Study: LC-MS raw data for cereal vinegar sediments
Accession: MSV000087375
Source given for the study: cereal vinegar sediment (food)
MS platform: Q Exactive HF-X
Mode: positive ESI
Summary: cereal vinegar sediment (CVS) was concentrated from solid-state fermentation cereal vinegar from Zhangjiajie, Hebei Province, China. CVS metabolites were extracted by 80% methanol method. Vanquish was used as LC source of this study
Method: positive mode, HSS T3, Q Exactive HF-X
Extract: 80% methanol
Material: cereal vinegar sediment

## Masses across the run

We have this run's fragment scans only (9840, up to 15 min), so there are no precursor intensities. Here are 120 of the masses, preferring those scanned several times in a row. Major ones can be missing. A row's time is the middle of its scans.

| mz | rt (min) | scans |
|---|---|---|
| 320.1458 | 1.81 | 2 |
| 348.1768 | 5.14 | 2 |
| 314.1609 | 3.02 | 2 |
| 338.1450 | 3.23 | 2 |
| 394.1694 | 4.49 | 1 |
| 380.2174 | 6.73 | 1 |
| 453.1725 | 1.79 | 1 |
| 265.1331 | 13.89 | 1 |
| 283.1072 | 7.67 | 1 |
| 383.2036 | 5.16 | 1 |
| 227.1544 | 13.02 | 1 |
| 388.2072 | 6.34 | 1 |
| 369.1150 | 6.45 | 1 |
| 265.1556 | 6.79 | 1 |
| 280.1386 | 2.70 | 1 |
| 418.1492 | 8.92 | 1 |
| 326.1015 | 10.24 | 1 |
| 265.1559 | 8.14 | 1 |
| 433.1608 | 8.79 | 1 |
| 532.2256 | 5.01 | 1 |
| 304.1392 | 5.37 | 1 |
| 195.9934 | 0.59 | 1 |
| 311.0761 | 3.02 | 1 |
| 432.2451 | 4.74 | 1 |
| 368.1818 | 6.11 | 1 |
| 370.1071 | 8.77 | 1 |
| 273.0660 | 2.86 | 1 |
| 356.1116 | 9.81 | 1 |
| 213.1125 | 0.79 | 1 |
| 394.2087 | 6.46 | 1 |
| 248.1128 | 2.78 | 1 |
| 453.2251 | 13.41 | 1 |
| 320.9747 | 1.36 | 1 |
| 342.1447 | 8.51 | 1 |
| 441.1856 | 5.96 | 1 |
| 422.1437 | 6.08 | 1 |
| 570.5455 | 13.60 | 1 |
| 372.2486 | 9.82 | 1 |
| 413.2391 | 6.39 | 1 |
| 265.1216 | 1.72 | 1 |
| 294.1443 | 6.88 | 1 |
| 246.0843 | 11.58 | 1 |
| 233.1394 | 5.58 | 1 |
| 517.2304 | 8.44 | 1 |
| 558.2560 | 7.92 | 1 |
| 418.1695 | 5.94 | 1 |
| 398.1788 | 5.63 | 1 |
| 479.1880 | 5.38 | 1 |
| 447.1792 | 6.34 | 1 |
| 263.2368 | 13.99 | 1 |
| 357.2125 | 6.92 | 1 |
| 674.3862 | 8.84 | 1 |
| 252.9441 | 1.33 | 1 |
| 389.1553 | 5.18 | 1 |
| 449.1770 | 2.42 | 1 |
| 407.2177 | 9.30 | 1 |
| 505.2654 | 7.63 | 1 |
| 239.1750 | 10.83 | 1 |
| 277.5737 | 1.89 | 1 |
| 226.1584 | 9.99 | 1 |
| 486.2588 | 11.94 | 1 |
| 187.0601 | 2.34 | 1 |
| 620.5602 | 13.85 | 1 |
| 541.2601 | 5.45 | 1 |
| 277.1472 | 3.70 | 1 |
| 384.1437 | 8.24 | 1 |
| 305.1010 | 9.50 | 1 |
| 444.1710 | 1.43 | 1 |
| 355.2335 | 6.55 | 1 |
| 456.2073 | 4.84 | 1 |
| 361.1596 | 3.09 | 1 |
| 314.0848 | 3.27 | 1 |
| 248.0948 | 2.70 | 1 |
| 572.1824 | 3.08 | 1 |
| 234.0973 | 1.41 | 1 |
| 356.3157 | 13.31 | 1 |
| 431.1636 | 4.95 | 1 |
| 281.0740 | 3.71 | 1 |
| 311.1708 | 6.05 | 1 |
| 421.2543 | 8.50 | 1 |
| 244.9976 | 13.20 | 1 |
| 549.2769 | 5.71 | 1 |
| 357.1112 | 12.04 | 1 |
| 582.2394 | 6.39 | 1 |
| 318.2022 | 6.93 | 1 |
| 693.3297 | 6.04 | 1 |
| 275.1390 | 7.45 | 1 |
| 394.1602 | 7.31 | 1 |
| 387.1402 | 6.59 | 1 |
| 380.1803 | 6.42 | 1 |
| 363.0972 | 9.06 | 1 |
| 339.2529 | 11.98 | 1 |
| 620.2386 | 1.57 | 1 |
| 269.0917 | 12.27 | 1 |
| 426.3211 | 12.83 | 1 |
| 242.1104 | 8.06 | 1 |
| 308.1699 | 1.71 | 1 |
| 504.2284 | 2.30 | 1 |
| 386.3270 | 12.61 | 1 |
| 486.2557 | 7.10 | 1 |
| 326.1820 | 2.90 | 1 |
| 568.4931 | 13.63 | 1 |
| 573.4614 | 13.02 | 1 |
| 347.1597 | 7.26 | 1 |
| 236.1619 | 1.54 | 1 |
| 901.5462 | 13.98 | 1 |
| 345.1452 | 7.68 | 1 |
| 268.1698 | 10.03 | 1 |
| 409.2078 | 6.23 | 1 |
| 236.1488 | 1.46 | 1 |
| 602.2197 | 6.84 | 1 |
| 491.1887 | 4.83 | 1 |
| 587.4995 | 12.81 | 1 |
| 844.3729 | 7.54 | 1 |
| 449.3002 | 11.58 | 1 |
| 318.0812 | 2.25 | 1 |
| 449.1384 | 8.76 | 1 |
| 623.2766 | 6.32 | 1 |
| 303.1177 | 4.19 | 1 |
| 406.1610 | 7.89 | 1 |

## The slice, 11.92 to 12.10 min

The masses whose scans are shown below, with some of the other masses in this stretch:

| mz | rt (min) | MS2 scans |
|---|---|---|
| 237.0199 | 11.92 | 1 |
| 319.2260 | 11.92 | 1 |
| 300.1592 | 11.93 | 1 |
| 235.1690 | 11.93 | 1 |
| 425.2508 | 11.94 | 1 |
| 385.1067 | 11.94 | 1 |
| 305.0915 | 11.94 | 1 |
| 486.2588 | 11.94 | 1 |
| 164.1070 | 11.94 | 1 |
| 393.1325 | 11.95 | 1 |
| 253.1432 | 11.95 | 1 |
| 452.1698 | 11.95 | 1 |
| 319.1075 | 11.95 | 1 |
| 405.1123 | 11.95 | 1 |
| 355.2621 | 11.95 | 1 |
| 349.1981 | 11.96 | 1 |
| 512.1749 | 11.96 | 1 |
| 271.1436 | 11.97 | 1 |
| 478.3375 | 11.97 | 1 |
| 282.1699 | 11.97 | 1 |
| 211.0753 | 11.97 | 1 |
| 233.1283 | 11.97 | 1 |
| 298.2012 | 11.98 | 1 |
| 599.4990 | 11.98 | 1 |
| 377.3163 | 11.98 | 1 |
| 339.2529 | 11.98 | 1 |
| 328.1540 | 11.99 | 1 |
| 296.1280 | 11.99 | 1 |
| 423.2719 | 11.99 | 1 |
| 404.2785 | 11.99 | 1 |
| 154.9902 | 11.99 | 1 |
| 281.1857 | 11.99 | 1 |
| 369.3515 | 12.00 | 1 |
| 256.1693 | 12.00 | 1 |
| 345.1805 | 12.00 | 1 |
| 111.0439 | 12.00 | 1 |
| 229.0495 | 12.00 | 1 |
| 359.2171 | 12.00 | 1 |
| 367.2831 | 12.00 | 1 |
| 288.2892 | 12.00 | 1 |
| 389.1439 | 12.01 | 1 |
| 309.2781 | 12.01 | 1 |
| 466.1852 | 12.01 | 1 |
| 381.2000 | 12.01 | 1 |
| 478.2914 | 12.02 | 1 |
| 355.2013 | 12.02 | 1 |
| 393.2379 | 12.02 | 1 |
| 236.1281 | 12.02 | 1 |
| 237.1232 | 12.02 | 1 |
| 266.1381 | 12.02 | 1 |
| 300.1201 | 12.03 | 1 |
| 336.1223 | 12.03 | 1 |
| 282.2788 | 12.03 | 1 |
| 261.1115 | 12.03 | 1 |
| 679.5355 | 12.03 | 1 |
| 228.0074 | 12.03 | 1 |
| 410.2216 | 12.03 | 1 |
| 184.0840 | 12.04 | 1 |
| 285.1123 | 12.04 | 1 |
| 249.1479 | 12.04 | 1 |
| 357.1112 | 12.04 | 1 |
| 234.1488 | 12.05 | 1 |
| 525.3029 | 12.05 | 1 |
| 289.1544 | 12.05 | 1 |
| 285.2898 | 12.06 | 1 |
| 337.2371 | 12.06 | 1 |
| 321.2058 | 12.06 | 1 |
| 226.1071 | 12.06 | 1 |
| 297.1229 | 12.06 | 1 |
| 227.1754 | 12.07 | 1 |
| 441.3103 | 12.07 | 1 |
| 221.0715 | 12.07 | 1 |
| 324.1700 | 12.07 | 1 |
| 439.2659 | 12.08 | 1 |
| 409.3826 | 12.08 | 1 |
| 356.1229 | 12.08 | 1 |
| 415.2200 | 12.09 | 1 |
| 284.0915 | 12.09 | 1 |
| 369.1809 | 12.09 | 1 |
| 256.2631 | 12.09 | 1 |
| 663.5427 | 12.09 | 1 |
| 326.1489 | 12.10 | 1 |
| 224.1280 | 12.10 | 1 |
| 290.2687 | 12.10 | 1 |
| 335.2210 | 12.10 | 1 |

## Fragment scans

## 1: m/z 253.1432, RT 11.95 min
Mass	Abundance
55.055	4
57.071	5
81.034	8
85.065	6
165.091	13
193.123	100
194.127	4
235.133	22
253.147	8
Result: Likely formula C14H20O4 ([M+H]+, ion C14H21O4+). Estimated probability 0.93.
Peak assignments:
253.147 C14H21O4+ (precursor)
235.133 C14H19O3+ loss of H2O
193.123 C12H17O2+ loss of C2H4O2
165.091 C10H13O2+ loss of C4H8O2
85.065 C5H9O+
81.034 C5H5O+
57.071 C4H9+

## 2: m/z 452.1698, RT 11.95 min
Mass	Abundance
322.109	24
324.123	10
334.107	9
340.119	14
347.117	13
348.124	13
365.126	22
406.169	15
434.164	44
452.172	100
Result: Composition C25H26NO7+; not identified further.

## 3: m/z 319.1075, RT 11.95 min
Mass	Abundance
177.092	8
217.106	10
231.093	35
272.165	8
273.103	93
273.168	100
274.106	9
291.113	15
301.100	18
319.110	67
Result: Precursor loses CO to 291.113, CH2O2 to 273.103.

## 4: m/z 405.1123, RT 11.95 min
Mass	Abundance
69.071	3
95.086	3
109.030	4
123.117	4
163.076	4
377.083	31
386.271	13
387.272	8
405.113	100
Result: Precursor loses C2H4 to 377.083. Low-mass fragments fit 123.117 C9H15+, 95.086 C7H11+.

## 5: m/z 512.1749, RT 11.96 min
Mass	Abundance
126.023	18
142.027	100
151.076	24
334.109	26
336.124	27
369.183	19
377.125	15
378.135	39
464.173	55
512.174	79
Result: Precursor loses CH4S to 464.173.

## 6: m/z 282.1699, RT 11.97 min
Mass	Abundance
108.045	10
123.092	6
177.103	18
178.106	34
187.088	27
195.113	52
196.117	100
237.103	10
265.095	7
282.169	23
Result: Low-mass fragments fit 123.092 C7H11N2+, 108.045 C6H6NO+.

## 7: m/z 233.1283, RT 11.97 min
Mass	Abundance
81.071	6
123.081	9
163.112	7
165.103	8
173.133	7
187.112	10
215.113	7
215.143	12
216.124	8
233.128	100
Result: Tentative composition C13H17N2O2+.

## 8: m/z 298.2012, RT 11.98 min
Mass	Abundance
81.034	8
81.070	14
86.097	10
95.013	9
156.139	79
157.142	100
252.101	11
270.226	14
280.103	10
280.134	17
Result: Likely formula C16H27NO4 ([M+H]+, ion C16H28NO4+).

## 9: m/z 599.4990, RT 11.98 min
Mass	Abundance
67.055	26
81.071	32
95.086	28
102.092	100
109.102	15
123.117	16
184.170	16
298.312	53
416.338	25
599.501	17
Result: Candidate ion formulas, none certain: C34H67N2O6+ 0.78. Assuming C34H67N2O6+: fragment formulas: 416.338 C23H46NO5+, 298.312 C19H40NO+, 184.170 C11H22NO+, 123.117 C9H15+, 109.102 C8H13+, 102.092 C5H12NO+, 95.086 C7H11+, 81.071 C6H9+, 67.055 C5H7+.

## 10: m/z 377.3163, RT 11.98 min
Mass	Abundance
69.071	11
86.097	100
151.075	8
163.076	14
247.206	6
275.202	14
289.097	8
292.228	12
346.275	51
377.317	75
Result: Precursor loses CH5N to 346.275. Candidate ion formulas, none certain: C23H41N2O2+ 0.76. If right, neutral C23H40N2O2, [M+H]+. Assuming C23H41N2O2+: peaks explained: 346.275 C22H36NO2+, 292.228 C18H30NO2+, 275.202 C18H27O2+, 163.076 C10H11O2+, 86.097 C5H12N+, 69.071 C5H9+.

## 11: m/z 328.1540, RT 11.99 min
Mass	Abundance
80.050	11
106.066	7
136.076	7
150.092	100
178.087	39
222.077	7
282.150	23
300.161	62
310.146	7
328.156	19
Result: Composition C19H22NO4+; not identified further. Estimated probability 0.99.
Peak assignments:
328.156 C19H22NO4+ (precursor)
310.146 C19H20NO3+ loss of H2O
300.161 C18H22NO3+ loss of CO
282.150 C18H20NO2+ loss of CH2O2
222.077 C11H12NO4+
178.087 C10H12NO2+
150.092 C9H12NO+
136.076 C8H10NO+
106.066 C7H8N+
80.050 C5H6N+

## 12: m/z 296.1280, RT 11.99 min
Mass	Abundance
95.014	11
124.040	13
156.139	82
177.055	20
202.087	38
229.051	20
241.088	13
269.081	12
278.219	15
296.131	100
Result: Likely formula C18H17NO3 ([M+H]+, ion C18H18NO3+).

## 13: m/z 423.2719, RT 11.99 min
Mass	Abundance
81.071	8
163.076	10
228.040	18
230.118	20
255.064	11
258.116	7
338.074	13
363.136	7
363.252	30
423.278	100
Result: Precursor loses C2H4O2 to 363.252.

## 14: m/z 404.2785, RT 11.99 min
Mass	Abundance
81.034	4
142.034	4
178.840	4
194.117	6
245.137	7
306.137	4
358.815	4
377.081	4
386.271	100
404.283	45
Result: Precursor loses H2O to 386.271. Candidate ion formulas, none certain: C24H38NO4+ 0.89. If right, neutral C24H37NO4, [M+H]+. Assuming C24H38NO4+: assigned product ions: 386.271 C24H36NO3+, 81.034 C5H5O+.

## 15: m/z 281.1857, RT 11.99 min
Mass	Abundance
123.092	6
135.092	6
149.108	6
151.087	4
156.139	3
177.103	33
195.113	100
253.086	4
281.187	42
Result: Composition C15H25N2O3+; not identified further. Estimated probability 0.96.
Peak assignments:
281.187 C15H25N2O3+ (precursor)
195.113 C10H15N2O2+ loss of C5H10O
177.103 C10H13N2O+
149.108 C9H13N2+
135.092 C8H11N2+
123.092 C7H11N2+

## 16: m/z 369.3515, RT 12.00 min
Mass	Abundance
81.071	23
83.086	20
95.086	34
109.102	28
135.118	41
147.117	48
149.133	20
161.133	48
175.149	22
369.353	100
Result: Composition C27H45+; not identified further. Estimated probability 1.00. Likely class: Steroids and steroid derivatives.
Peak assignments:
369.353 C27H45+ (precursor)
175.149 C13H19+
161.133 C12H17+
149.133 C11H17+
147.117 C11H15+
135.118 C10H15+
109.102 C8H13+
95.086 C7H11+
83.086 C6H11+
81.071 C6H9+

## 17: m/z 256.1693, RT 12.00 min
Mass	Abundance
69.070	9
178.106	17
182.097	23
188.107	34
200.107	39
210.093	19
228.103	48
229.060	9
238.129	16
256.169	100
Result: Precursor loses C4H8 to 200.107, C5H8 to 188.107. Low-mass fragments fit 69.070 C5H9+.

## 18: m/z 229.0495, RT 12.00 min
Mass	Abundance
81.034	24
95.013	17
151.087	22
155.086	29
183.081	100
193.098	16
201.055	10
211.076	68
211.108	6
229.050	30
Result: Precursor loses CO to 201.055. Low-mass fragments fit 95.013 C5H3O2+, 81.034 C5H5O+.

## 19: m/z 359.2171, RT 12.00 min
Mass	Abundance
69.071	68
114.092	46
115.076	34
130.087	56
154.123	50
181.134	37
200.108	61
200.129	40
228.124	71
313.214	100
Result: Likely formula C17H30N2O6 ([M+H]+, ion C17H31N2O6+). Estimated probability 0.85.
Peak assignments:
313.214 C16H29N2O4+ loss of CH2O2
228.124 C11H18NO4+
200.129 C10H18NO3+
181.134 C10H17N2O+
154.123 C9H16NO+
130.087 C6H12NO2+
115.076 C6H11O2+
114.092 C6H12NO+
69.071 C5H9+

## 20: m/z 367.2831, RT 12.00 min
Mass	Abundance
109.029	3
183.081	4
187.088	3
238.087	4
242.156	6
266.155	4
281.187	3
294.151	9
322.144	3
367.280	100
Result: Low-mass fragments fit 109.029 C6H5O2+.

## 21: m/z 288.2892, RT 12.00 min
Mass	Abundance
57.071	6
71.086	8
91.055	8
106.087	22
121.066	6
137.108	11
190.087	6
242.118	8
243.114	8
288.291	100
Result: Tentative composition C17H38NO2+.

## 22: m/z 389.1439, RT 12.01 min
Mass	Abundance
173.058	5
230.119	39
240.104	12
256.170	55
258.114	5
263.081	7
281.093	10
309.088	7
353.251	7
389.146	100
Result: Not annotated.

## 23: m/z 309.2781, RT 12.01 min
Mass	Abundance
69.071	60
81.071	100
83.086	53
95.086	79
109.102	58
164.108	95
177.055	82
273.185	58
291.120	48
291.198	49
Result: Composition C20H37O2+; not identified further. Estimated probability 0.92.
Peak assignments:
109.102 C8H13+
95.086 C7H11+
83.086 C6H11+
81.071 C6H9+
69.071 C5H9+

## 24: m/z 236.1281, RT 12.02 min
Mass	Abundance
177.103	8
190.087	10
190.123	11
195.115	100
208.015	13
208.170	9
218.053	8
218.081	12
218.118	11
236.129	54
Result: Tentative composition C13H18NO3+. This ion alone may not settle the call.

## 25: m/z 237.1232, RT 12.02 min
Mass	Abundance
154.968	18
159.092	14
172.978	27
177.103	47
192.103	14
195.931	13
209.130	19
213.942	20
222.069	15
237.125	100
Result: Tentative composition C12H17N2O3+. Estimated probability 0.85.
Peak assignments:
237.125 C12H17N2O3+ (precursor)
209.130 C11H17N2O2+ loss of CO
192.103 C11H14NO2+ loss of CH3NO
177.103 C10H13N2O+ loss of C2H4O2
159.092 C10H11N2+ loss of C2H6O3
Structure candidates for C12H16N2O3 [M+H]+, most likely first:
Cyclobarbital, CCC1(C2=CCCCC2)C(=O)NC(=O)NC1=O, p=0.44
none of these, p=0.56

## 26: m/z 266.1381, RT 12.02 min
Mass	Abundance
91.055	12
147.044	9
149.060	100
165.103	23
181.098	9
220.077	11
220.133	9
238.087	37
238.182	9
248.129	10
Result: Precursor loses H2O to 248.129. Low-mass fragments fit 91.055 C7H7+.

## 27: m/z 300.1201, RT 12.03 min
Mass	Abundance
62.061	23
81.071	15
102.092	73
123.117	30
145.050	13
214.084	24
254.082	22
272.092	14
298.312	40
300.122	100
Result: Tentative composition C15H19NNaO4+. This ion alone may not settle the call. Estimated probability 0.57.
Peak assignments:
300.122 C15H19NNaO4+ (precursor)
214.084 C11H13NNaO2+ loss of C4H6O2
145.050 C6H9O4+
123.117 C9H15+
102.092 C5H12NO+
81.071 C6H9+
62.061 C2H8NO+

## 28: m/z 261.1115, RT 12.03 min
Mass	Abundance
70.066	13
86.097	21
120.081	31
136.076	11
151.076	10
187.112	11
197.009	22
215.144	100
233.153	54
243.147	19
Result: Precursor loses C2H2O3 to 187.112. Low-mass fragments fit 136.076 C8H10NO+, 120.081 C8H10N+, 86.097 C5H12N+. Often a marker: 120.081 (phenylalanine immonium), 86.097 (leucine or isoleucine immonium); isomers are possible.

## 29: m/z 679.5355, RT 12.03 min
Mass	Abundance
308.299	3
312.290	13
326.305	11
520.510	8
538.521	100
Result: Tentatively the lipid PE-Cer 34:0;O3 (C36H75N2O7P, [M+H]+). This scan alone may not settle the call. Estimated probability 0.66.
Peak assignments:
538.521 C34H68NO3+
520.510 C34H66NO2+
312.290 C19H38NO2+

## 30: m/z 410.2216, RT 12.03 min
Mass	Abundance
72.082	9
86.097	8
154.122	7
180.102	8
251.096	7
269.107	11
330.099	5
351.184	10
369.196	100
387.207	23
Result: Low-mass fragments fit 86.097 C5H12N+, 72.082 C4H10N+.

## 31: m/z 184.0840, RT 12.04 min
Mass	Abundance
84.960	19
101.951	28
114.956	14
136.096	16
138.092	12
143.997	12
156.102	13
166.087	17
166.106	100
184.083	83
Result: Low-mass fragments fit 138.092 C8H12NO+.

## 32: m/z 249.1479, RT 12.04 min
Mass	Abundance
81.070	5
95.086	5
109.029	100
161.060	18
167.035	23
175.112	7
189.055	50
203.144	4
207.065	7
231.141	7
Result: Composition C15H21O3+; not identified further. Estimated probability 1.00.
Peak assignments:
203.144 C14H19O+ loss of CH2O2
175.112 C12H15O+ loss of C3H6O2
161.060 C10H9O2+ loss of C5H12O
109.029 C6H5O2+
95.086 C7H11+
81.070 C6H9+

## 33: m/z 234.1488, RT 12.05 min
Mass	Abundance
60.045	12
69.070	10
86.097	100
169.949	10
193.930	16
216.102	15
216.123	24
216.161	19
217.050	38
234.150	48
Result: Composition C14H20NO2+; not identified further.

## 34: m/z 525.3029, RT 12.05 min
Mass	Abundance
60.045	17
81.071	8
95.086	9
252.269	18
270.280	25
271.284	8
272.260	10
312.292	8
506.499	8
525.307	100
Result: Low-mass fragments fit 95.086 C7H11+, 81.071 C6H9+.

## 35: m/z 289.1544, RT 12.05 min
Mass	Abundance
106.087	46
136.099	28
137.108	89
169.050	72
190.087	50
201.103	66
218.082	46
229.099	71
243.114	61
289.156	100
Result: Tentative composition C16H21N2O3+. Estimated probability 0.56.
Peak assignments:
289.156 C16H21N2O3+ (precursor)
243.114 C14H15N2O2+ loss of C2H6O
229.099 C13H13N2O2+ loss of C3H8O
218.082 C12H12NO3+ loss of C4H9N
201.103 C12H13N2O+ loss of C4H8O2
190.087 C11H12NO2+ loss of C5H9NO
137.108 C8H13N2+
136.099 C8H12N2+•
106.087 C4H12NO2+

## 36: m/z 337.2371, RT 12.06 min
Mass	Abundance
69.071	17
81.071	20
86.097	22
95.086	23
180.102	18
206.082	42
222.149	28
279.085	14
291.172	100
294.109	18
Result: Low-mass fragments fit 95.086 C7H11+, 86.097 C5H12N+, 69.071 C5H9+. Often a marker: 86.097 (leucine or isoleucine immonium); isomers are possible.

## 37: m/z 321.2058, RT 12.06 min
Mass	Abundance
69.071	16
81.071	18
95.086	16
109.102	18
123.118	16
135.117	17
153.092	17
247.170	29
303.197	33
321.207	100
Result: Composition C19H29O4+; not identified further. Estimated probability 1.00.
Peak assignments:
321.207 C19H29O4+ (precursor)
303.197 C19H27O3+ loss of H2O
247.170 C16H23O2+ loss of C3H6O2
153.092 C9H13O2+
135.117 C10H15+
123.118 C9H15+
109.102 C8H13+
95.086 C7H11+
81.071 C6H9+
69.071 C5H9+

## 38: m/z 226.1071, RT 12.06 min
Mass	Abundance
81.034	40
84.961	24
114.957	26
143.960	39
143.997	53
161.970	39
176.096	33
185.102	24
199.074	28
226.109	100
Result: Tentative composition C11H16NO4+. The call may need more than this one scan. Some main peaks are unassigned, so the spectrum may be mixed.

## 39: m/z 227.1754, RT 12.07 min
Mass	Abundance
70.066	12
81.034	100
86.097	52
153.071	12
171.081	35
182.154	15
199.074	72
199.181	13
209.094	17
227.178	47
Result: Likely formula C12H22N2O2 ([M+H]+, ion C12H23N2O2+). Estimated probability 0.91. Likely class: Carboxylic acids and derivatives.
Peak assignments:
227.178 C12H23N2O2+ (precursor)
199.181 C11H23N2O+ loss of CO
182.154 C11H20NO+ loss of CH3NO
86.097 C5H12N+
81.034 C5H5O+
70.066 C4H8N+
Structure candidates for C12H22N2O2 [M+H]+, most likely first:
Cyclo(L-leucyl-leucyl), CC(C)CC1NC(=O)C(CC(C)C)NC1=O, p=0.09
Cyclo-(Leu-Ile), CCC(C)C1N=C(O)C(CC(C)C)N=C1O, p=0.05
none of these, p=0.86

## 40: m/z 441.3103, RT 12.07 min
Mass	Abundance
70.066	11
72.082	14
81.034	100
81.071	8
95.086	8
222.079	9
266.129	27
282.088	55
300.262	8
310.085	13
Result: Low-mass fragments fit 95.086 C7H11+, 81.071 C6H9+, 81.034 C5H5O+, 72.082 C4H10N+.

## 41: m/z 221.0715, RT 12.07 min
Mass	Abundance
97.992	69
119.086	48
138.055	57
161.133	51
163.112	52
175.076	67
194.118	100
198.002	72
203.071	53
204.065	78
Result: Low-mass fragments fit 119.086 C9H11+.

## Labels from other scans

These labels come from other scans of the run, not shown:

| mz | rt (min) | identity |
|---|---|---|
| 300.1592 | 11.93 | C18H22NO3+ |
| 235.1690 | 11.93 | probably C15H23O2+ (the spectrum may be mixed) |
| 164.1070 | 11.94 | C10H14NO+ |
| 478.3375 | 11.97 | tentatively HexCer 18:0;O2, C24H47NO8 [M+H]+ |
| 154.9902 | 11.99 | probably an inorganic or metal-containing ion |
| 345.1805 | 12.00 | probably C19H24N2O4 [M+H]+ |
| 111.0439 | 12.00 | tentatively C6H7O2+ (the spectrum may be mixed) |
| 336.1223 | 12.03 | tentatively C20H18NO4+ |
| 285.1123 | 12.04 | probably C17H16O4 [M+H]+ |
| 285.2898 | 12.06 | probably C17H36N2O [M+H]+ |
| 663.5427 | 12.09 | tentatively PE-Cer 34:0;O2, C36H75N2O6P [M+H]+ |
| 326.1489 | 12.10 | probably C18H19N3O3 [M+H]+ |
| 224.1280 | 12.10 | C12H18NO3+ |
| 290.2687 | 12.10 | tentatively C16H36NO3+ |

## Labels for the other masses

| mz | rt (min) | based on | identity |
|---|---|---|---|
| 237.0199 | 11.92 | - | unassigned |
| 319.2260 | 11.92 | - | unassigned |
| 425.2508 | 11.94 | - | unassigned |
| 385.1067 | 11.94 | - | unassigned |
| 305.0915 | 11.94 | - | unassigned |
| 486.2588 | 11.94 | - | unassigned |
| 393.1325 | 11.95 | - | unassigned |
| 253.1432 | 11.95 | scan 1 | probably C14H20O4 [M+H]+ |
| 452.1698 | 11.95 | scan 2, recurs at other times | probably C25H26NO7+ (perhaps background, or a peak's tail) |
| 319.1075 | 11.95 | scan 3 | unassigned |
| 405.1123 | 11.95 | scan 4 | unassigned |
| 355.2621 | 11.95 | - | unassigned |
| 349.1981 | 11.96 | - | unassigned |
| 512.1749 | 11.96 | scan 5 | unassigned |
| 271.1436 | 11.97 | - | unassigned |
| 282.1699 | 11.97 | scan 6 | unassigned |
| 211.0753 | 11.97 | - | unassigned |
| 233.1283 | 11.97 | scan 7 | tentatively C13H17N2O2+ |
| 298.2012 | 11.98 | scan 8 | probably C16H27NO4 [M+H]+ |
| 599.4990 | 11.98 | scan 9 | unassigned |
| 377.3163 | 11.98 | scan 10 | unassigned |
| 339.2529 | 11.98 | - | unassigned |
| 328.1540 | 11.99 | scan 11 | C19H22NO4+ |
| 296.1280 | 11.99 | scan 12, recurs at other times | probably C18H17NO3 [M+H]+ (perhaps background, or a peak's tail) |
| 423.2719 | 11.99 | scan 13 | unassigned |
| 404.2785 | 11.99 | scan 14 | unassigned |
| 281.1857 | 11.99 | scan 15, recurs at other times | C15H25N2O3+ (perhaps background, or a peak's tail) |
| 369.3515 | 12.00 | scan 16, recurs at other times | C27H45+ (perhaps background, or a peak's tail) |
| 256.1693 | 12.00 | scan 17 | unassigned |
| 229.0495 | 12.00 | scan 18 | unassigned |
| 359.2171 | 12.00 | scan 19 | probably C17H30N2O6 [M+H]+ |
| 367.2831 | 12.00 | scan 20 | unassigned |
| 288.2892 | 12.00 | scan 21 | tentatively C17H38NO2+ |
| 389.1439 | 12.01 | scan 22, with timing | probably [M+2Na-H]+ of the molecule that gives 345.1805 (C19H24N2O4) |
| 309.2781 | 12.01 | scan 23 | C20H37O2+ |
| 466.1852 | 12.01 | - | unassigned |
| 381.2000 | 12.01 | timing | probably [M+Na]+ of the molecule that gives 359.2171 (C17H30N2O6) |
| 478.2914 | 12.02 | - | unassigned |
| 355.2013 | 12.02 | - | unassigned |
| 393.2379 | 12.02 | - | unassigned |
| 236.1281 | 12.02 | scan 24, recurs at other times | tentatively C13H18NO3+ (perhaps background, or a peak's tail) |
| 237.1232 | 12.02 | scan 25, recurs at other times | tentatively C12H17N2O3+ (perhaps background, or a peak's tail) |
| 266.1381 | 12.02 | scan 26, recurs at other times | unassigned (perhaps background, or a peak's tail) |
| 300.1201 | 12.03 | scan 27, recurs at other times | tentatively C15H19NNaO4+ (perhaps background, or a peak's tail) |
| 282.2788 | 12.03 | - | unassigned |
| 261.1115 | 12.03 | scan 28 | unassigned |
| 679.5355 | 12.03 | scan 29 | tentatively PE-Cer 34:0;O3, C36H75N2O7P [M+H]+ |
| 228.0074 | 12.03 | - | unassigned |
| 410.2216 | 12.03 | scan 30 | unassigned |
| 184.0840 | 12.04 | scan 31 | unassigned |
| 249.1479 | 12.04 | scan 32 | C15H21O3+ |
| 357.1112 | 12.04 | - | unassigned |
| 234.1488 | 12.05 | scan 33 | probably C14H20NO2+ |
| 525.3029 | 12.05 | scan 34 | unassigned |
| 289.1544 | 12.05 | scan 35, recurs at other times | tentatively C16H21N2O3+ (perhaps background, or a peak's tail) |
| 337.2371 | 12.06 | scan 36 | unassigned |
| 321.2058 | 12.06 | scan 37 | C19H29O4+ |
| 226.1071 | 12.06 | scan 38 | tentatively C11H16NO4+ (the spectrum may be mixed) |
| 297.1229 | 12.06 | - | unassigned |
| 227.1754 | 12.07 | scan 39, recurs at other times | probably C12H22N2O2 [M+H]+ (perhaps background, or a peak's tail) |
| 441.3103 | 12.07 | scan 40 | unassigned |
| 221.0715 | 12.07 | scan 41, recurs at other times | unassigned (perhaps background, or a peak's tail) |
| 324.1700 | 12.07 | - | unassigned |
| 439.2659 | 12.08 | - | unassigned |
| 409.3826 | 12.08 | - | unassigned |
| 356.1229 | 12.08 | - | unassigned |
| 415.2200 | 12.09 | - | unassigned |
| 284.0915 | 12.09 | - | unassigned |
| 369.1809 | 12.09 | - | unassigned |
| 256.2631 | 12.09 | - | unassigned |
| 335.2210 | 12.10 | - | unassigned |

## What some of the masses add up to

- At 12.00 min, 2 masses probably come from one molecule, C19H24N2O4: 345.1805 [M+H]+ and 389.1439 [M+2Na-H]+.
- At 12.00 min, 2 masses probably come from one molecule, C17H30N2O6: 359.2171 [M+H]+ and 381.2000 [M+Na]+.